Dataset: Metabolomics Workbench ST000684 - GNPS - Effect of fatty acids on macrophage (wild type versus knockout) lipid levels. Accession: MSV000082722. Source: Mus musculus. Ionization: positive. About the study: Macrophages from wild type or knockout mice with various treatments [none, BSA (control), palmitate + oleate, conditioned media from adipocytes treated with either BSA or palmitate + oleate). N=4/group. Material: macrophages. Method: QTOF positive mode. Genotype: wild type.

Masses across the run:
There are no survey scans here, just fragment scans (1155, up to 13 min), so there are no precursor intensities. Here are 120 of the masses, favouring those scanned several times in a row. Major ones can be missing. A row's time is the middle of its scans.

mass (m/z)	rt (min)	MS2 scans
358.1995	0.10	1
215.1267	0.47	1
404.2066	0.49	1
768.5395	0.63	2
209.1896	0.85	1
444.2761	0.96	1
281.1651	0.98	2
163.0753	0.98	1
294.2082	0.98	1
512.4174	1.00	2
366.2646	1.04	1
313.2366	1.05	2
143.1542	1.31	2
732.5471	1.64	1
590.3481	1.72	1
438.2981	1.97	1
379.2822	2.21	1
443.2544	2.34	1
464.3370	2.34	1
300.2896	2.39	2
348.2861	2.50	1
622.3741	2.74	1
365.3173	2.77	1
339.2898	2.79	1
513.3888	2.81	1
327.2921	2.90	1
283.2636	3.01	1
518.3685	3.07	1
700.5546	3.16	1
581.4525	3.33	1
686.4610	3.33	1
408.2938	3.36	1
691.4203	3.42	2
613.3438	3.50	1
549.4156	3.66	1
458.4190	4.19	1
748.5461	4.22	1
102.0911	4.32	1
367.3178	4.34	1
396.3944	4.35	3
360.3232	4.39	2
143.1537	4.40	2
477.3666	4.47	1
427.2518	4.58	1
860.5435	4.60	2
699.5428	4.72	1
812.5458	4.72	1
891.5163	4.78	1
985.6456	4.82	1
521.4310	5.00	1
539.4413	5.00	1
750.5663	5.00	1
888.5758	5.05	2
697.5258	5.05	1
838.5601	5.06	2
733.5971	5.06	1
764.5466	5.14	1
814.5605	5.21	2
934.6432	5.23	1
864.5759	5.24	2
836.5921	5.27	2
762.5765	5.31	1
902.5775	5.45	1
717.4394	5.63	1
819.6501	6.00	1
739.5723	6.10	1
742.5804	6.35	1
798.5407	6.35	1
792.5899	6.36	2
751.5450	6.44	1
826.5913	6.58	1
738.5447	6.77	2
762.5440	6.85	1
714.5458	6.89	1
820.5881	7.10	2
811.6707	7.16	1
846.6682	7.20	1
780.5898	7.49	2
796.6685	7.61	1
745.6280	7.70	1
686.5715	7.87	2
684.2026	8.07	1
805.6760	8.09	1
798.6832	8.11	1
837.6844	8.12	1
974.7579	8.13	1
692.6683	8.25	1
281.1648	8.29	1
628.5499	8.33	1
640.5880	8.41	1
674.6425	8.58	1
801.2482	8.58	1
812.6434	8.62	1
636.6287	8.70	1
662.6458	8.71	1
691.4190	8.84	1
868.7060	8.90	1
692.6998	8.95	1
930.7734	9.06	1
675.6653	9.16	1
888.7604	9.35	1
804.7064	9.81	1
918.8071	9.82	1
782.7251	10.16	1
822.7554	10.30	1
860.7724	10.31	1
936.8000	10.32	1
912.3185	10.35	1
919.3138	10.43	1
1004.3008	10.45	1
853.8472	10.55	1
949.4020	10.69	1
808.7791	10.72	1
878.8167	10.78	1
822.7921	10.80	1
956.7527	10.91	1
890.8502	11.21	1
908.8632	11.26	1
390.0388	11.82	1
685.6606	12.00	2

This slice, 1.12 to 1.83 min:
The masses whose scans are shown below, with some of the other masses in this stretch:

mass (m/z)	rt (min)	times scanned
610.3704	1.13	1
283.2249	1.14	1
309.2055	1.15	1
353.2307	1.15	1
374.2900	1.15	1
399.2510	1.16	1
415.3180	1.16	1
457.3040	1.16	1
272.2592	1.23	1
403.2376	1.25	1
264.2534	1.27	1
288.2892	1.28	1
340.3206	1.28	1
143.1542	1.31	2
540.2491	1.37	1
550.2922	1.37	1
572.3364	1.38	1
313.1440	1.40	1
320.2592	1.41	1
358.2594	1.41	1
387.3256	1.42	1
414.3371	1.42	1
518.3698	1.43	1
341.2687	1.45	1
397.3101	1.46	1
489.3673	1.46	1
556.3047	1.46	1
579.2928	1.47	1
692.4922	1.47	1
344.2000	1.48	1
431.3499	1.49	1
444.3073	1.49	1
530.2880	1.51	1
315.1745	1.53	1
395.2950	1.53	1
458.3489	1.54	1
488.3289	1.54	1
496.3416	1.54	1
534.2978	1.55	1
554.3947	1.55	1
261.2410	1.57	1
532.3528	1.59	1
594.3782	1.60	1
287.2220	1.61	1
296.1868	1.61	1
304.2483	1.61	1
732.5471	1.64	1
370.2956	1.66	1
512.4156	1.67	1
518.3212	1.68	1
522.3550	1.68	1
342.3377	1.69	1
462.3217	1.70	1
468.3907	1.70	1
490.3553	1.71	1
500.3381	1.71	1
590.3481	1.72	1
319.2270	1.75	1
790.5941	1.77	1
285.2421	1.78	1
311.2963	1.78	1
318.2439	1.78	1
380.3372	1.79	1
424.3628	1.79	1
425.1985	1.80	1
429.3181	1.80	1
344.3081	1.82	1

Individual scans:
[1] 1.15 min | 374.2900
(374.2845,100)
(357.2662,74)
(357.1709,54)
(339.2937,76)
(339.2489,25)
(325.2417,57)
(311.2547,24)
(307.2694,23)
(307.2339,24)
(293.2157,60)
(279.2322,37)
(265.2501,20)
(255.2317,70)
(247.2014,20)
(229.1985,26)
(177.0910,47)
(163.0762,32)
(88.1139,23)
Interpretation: Unassigned.

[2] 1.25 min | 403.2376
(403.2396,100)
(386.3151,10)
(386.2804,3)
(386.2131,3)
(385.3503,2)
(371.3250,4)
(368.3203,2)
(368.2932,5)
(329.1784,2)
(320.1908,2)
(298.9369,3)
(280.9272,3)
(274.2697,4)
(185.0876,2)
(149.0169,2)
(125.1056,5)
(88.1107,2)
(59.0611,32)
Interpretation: Small ions: 59.0611 C2H7N2+. Ranked ion formulas (unconfirmed): C18H35N4O4S+ 0.19.

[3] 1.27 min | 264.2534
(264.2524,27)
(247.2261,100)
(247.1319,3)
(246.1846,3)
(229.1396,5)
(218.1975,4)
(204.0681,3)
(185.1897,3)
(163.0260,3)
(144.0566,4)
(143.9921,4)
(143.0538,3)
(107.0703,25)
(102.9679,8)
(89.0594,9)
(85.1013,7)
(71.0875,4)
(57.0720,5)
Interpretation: Neutral losses: NH3 to 247.2261. Small ions: 107.0703 C4H11O3+.

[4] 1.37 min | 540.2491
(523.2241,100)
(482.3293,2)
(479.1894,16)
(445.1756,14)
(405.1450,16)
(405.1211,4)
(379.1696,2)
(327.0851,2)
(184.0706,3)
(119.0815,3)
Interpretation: Ranked ion formulas (unconfirmed): C30H36F2N3O2S+ 0.14.

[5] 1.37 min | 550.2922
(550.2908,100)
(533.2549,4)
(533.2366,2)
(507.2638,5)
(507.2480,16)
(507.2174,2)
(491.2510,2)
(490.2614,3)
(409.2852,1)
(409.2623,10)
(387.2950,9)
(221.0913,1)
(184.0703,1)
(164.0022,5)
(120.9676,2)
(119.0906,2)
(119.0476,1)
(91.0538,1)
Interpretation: Likely formula C27H46NO7P ([M+Na]+, ion C27H46NNaO7P+). Likely class: Glycerophospholipids. A better scan would help confirm this.
Annotated peaks:
- 91.0538 C7H7+
- 120.9676 C2H2O4P+
- 221.0913 C7H19NaO4P+
- 491.2510 C25H41NaO6P+ (C2H5NO lost)
- 507.2480 C25H41NaO7P+ (C2H5N lost)
- 550.2908 C27H46NNaO7P+ precursor

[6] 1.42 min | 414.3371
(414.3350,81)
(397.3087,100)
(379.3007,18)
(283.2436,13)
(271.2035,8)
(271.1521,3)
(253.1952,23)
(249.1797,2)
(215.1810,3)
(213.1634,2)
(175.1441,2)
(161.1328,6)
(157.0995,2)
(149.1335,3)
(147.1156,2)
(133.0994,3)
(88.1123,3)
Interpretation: Composition C27H44NO2+; not identified further.
Annotated peaks:
- 161.1328 C12H17+
- 253.1952 C19H25+ (C8H19NO2 lost)
- 379.3007 C27H39O+ (H2O + NH3 lost)
- 397.3087 C27H41O2+ (NH3 lost)
- 414.3350 C27H44NO2+ precursor

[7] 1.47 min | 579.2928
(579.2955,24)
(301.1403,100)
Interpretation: Composition C32H44NaO8+; not identified further.
Annotated peaks:
- 301.1403 C16H22NaO4+
- 579.2955 C32H44NaO8+ precursor

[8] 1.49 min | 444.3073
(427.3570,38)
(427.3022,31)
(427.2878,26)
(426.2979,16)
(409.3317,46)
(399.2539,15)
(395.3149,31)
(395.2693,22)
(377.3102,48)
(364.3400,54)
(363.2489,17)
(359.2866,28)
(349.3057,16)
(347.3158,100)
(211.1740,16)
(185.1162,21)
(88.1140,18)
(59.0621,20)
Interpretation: Neutral losses: HPO3 to 364.3400.

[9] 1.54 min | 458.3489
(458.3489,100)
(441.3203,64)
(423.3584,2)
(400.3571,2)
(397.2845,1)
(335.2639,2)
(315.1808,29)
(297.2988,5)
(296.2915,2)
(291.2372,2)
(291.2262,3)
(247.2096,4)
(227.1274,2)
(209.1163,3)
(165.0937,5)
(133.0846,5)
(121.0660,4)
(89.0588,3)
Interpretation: Neutral losses: NH3 to 441.3203. Ranked ion formulas (unconfirmed): C25H48NO6+ 0.79. The first would be C25H44O6 as [M+NH4]+. Assuming C25H48NO6+: fragments: 441.3203 C25H45O6+, 315.1808 C16H27O6+, 209.1163 C12H17O3+.

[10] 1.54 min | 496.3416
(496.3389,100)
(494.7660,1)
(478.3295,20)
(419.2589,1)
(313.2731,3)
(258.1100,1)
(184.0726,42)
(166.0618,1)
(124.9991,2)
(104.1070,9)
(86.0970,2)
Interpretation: [M+H]+ of LPC 16:0, C24H50NO7P (rule-based lipid annotation).
Annotated peaks:
- 86.0970 C5H12N+
- 104.1070 C5H14NO+
- 124.9991 C2H6O4P+
- 184.0726 C5H15NO4P+
- 313.2731 C19H37O3+ (C5H14NO4P lost)
- 478.3295 C24H49NO6P+ (H2O lost)
- 496.3389 C24H51NO7P+ precursor

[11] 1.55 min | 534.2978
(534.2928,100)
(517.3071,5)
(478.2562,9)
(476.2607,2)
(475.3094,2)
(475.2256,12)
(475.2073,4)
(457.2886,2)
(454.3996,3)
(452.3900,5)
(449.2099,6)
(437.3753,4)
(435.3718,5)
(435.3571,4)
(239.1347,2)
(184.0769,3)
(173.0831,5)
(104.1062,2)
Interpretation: Appears at about the same time as scan 10, and the two masses fit one molecule, C24H50NO7P, as [M+H]+ there and [M+K]+ here. The ion is then C24H50KNO7P+.

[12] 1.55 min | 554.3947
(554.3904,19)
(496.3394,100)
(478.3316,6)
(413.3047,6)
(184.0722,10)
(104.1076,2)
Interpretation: Ranked ion formulas (unconfirmed): C33H52N3O4+ 0.11.

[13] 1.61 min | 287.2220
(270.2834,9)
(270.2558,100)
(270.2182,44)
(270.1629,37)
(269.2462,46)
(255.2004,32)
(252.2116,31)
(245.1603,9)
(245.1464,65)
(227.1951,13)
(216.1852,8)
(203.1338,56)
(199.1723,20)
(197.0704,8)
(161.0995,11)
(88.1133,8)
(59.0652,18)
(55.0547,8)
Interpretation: Ion formula probably C16H31O4+. Much of the strong signal is not assigned to this ion.

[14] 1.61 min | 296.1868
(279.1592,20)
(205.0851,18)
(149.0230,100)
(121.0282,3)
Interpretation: [M+NH4]+ of C16H22O4; probably Dibutyl phthalate, CCCCOC(=O)c1ccccc1C(=O)OCCCC or a near isomer.
Annotated peaks:
- 149.0230 C8H5O3+
- 279.1592 C16H23O4+ (NH3 lost)
Chance of each structure for C16H22O4 [M+NH4]+:
- 0.45 Dibutyl phthalate, CCCCOC(=O)c1ccccc1C(=O)OCCCC
- 0.03 Diisobutyl phthalate, CC(C)COC(=O)c1ccccc1C(=O)OCC(C)C
- 0.52 none of these

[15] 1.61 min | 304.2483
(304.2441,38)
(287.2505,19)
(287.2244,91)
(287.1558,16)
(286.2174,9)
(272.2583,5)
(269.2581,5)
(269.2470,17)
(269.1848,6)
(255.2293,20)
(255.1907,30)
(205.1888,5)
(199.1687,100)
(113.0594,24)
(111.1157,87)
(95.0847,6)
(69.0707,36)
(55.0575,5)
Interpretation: Ion formula probably C16H34NO4+. A better scan would help confirm this.

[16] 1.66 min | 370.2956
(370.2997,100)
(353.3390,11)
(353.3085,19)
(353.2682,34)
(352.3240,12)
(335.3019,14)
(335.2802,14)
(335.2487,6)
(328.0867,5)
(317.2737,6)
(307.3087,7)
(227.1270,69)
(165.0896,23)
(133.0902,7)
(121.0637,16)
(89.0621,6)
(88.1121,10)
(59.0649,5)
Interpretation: Neutral losses: NH3 to 353.2682. Small ions: 88.1121 C5H14N+.

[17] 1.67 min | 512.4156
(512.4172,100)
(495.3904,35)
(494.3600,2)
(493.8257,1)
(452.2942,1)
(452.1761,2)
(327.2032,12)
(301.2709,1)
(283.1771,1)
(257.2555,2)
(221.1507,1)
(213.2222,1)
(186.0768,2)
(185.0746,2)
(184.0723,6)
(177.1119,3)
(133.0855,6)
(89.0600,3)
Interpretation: [M+NH4]+ of C26H54O8; a weak lead is Dodecylheptaglycol, CCCCCCCCCCCCOCCOCCOCCOCCOCCOCCOCCO or something close to it. Likely class: Organooxygen compounds.
Annotated peaks:
- 89.0600 C4H9O2+
- 133.0855 C6H13O3+
- 177.1119 C8H17O4+
- 186.0768 C8H12NO4+
- 495.3904 C26H55O8+ (NH3 lost)
- 512.4172 C26H58NO8+ precursor

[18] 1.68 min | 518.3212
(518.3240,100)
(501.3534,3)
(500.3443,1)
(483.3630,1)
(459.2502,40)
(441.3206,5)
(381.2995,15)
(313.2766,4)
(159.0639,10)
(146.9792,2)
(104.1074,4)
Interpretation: Likely the lipid LPC 16:0 (C24H50NO7P, [M+Na]+).
Annotated peaks:
- 104.1074 C5H14NO+
- 381.2995 C23H41O4+
- 459.2502 C21H41NaO7P+ (C3H9N lost)
- 518.3240 C24H50NNaO7P+ precursor

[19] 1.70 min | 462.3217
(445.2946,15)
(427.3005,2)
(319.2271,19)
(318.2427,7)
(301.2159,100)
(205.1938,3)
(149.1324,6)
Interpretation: Composition C27H44NO5+; not identified further.
Annotated peaks:
- 149.1324 C11H17+
- 301.2159 C20H29O2+ (C7H15NO3 lost)
- 318.2427 C20H32NO2+ (C7H12O3 lost)
- 319.2271 C20H31O3+ (C7H13NO2 lost)
- 445.2946 C27H41O5+ (NH3 lost)

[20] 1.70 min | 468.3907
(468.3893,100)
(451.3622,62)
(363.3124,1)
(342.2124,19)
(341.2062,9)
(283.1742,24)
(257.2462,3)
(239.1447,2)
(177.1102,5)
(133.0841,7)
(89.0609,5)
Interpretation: [M+NH4]+ of C24H50O7; a weak lead is Hexaethylene glycol monododecyl ether, CCCCCCCCCCCCOCCOCCOCCOCCOCCOCCO or something close to it. A better scan would help confirm this.
Annotated peaks:
- 257.2462 C16H33O2+
- 283.1742 C12H27O7+ (C12H27N lost)
- 451.3622 C24H51O7+ (NH3 lost)
- 468.3893 C24H54NO7+ precursor

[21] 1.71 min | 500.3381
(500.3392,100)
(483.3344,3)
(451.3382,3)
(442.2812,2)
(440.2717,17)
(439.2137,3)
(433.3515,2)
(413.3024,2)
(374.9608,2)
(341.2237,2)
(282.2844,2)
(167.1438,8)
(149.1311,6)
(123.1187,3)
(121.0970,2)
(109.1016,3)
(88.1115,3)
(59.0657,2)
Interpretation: Small ions: 167.1438 C11H19O+, 121.0970 C4H13N2O2+, 109.1016 C8H13+, 88.1115 C5H14N+.

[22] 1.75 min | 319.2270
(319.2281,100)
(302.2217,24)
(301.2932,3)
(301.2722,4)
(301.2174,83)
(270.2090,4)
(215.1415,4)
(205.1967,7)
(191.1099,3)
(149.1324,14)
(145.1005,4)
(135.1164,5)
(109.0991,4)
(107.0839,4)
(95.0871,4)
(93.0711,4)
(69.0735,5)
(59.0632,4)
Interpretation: Composition C20H31O3+; not identified further.
Annotated peaks:
- 135.1164 C10H15+ (C10H16O3 lost)
- 145.1005 C11H13+ (C9H18O3 lost)
- 149.1324 C11H17+ (C9H14O3 lost)
- 301.2174 C20H29O2+ (H2O lost)
- 319.2281 C20H31O3+ precursor

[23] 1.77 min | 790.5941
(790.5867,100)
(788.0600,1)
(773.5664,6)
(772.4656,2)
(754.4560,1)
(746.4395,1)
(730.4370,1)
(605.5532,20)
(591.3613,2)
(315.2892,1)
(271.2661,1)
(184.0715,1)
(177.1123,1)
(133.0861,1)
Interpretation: Neutral losses: NH3 to 773.5664. Small ions: 133.0861 C6H13O3+.

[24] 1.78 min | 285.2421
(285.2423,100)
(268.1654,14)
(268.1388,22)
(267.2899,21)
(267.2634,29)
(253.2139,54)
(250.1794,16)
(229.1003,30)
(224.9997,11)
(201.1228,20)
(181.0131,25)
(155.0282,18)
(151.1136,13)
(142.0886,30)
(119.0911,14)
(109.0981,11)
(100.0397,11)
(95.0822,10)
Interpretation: Ion formula probably C17H33O3+. A better scan would help confirm this.

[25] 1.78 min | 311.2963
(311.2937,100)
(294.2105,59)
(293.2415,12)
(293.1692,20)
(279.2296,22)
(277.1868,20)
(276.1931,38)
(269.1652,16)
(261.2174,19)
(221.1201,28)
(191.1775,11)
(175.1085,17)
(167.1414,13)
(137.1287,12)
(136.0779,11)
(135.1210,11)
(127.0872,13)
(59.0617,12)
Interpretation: Ion formula probably C20H39O2+. A better scan would help confirm this.

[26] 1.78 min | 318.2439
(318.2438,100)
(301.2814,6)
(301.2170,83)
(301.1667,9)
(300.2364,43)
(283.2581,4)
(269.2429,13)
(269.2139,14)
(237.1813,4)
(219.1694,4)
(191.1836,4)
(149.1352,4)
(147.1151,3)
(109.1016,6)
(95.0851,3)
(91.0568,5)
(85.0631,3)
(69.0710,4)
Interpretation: Composition C20H32NO2+; not identified further. A better scan would help confirm this.
Annotated peaks:
- 109.1016 C8H13+
- 269.2139 C19H27N+•
- 301.2170 C20H29O2+ (NH3 lost)
- 318.2438 C20H32NO2+ precursor

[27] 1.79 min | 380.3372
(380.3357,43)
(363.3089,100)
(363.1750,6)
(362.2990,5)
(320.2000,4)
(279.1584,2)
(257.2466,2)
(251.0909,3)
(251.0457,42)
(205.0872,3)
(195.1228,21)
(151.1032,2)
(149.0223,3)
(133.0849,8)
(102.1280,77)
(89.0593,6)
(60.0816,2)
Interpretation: Composition C20H46NO5+; not identified further.
Annotated peaks:
- 195.1228 C8H19O5+ (C12H27N lost)
- 363.3089 C20H43O5+ (NH3 lost)
- 380.3357 C20H46NO5+ precursor

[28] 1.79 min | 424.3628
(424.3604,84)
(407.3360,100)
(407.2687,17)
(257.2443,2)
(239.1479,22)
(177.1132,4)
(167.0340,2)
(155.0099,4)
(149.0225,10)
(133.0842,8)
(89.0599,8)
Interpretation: [M+NH4]+ of C22H46O6; probably Laureth-5, CCCCCCCCCCCCOCCOCCOCCOCCOCCO or a near isomer. A better scan would help confirm this.
Annotated peaks:
- 239.1479 C10H23O6+ (C12H27N lost)
- 407.3360 C22H47O6+ (NH3 lost)
- 424.3604 C22H50NO6+ precursor

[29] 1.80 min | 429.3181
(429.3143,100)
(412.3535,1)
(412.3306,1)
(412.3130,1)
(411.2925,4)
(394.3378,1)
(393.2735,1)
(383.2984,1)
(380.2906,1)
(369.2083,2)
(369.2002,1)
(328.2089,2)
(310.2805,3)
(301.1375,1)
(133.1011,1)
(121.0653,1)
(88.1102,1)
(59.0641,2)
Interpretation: Comes out with scan 28, and the two masses fit one molecule, C22H46O6, as [M+NH4]+ there and [M+Na]+ here. Without that clue: Small ions: 133.1011 C10H13+, 121.0653 C8H9O+.

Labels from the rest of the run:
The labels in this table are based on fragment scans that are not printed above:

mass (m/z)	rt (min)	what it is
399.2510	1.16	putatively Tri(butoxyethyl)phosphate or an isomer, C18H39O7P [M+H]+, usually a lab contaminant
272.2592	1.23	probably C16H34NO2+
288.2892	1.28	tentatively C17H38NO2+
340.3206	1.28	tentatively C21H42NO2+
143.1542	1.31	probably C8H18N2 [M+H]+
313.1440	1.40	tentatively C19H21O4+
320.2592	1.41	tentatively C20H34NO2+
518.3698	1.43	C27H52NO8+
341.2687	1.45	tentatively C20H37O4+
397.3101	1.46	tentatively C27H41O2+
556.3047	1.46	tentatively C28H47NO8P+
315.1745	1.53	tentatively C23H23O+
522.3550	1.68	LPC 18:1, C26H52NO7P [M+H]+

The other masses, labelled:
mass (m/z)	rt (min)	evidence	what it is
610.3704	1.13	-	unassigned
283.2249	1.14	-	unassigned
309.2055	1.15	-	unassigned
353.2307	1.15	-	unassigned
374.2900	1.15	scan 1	unassigned
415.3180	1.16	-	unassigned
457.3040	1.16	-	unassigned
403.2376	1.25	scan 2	unassigned
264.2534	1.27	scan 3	unassigned
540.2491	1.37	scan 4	unassigned
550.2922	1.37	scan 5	probably C27H46NO7P [M+Na]+
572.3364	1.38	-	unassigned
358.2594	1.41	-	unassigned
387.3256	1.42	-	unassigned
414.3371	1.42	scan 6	C27H44NO2+
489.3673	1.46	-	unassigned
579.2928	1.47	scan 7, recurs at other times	C32H44NaO8+ (perhaps background, or a peak's tail)
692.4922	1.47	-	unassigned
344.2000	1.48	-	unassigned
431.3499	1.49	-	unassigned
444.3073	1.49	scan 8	unassigned
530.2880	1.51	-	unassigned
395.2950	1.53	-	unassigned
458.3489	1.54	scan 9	unassigned
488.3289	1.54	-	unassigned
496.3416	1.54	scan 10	LPC 16:0, C24H50NO7P [M+H]+
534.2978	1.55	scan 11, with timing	probably [M+K]+ of the molecule that gives 496.3416 (LPC 16:0)
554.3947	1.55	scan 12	unassigned
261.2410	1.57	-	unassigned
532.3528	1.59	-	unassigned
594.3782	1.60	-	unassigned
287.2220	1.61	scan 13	tentatively C16H31O4+ (the spectrum may be mixed)
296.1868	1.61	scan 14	likely Dibutyl phthalate or an isomer, C16H22O4 [M+NH4]+, usually a lab contaminant
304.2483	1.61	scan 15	tentatively C16H34NO4+
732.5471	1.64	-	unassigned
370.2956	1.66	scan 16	unassigned
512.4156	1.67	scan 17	tentatively Dodecylheptaglycol or an isomer, C26H54O8 [M+NH4]+, usually a lab contaminant
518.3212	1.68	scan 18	likely LPC 16:0, C24H50NO7P [M+Na]+
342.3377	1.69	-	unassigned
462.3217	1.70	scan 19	C27H44NO5+
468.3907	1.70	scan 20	tentatively Hexaethylene glycol monododecyl ether or an isomer, C24H50O7 [M+NH4]+, usually a lab contaminant
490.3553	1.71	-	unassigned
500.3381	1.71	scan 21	unassigned
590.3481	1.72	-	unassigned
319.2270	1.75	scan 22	C20H31O3+
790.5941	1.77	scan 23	unassigned
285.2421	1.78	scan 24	tentatively C17H33O3+
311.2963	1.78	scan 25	tentatively C20H39O2+
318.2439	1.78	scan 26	probably C20H32NO2+
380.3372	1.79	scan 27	C20H46NO5+, in a PEG-type series, so probably a contaminant
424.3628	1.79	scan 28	likely Laureth-5 or an isomer, C22H46O6 [M+NH4]+, usually a lab contaminant
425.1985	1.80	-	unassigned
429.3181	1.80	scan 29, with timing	probably [M+Na]+ of the molecule that gives 424.3628 (likely Laureth-5 or an isomer), usually a lab contaminant
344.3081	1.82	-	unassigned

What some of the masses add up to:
- At 1.54 min, 2 masses probably come from one molecule, LPC 16:0 (C24H50NO7P): 496.3416 [M+H]+ and 534.2978 [M+K]+.
- At 1.79 min, 2 masses probably come from one molecule, likely Laureth-5 or an isomer (C22H46O6), usually a lab contaminant: 424.3628 [M+NH4]+ and 429.3181 [M+Na]+.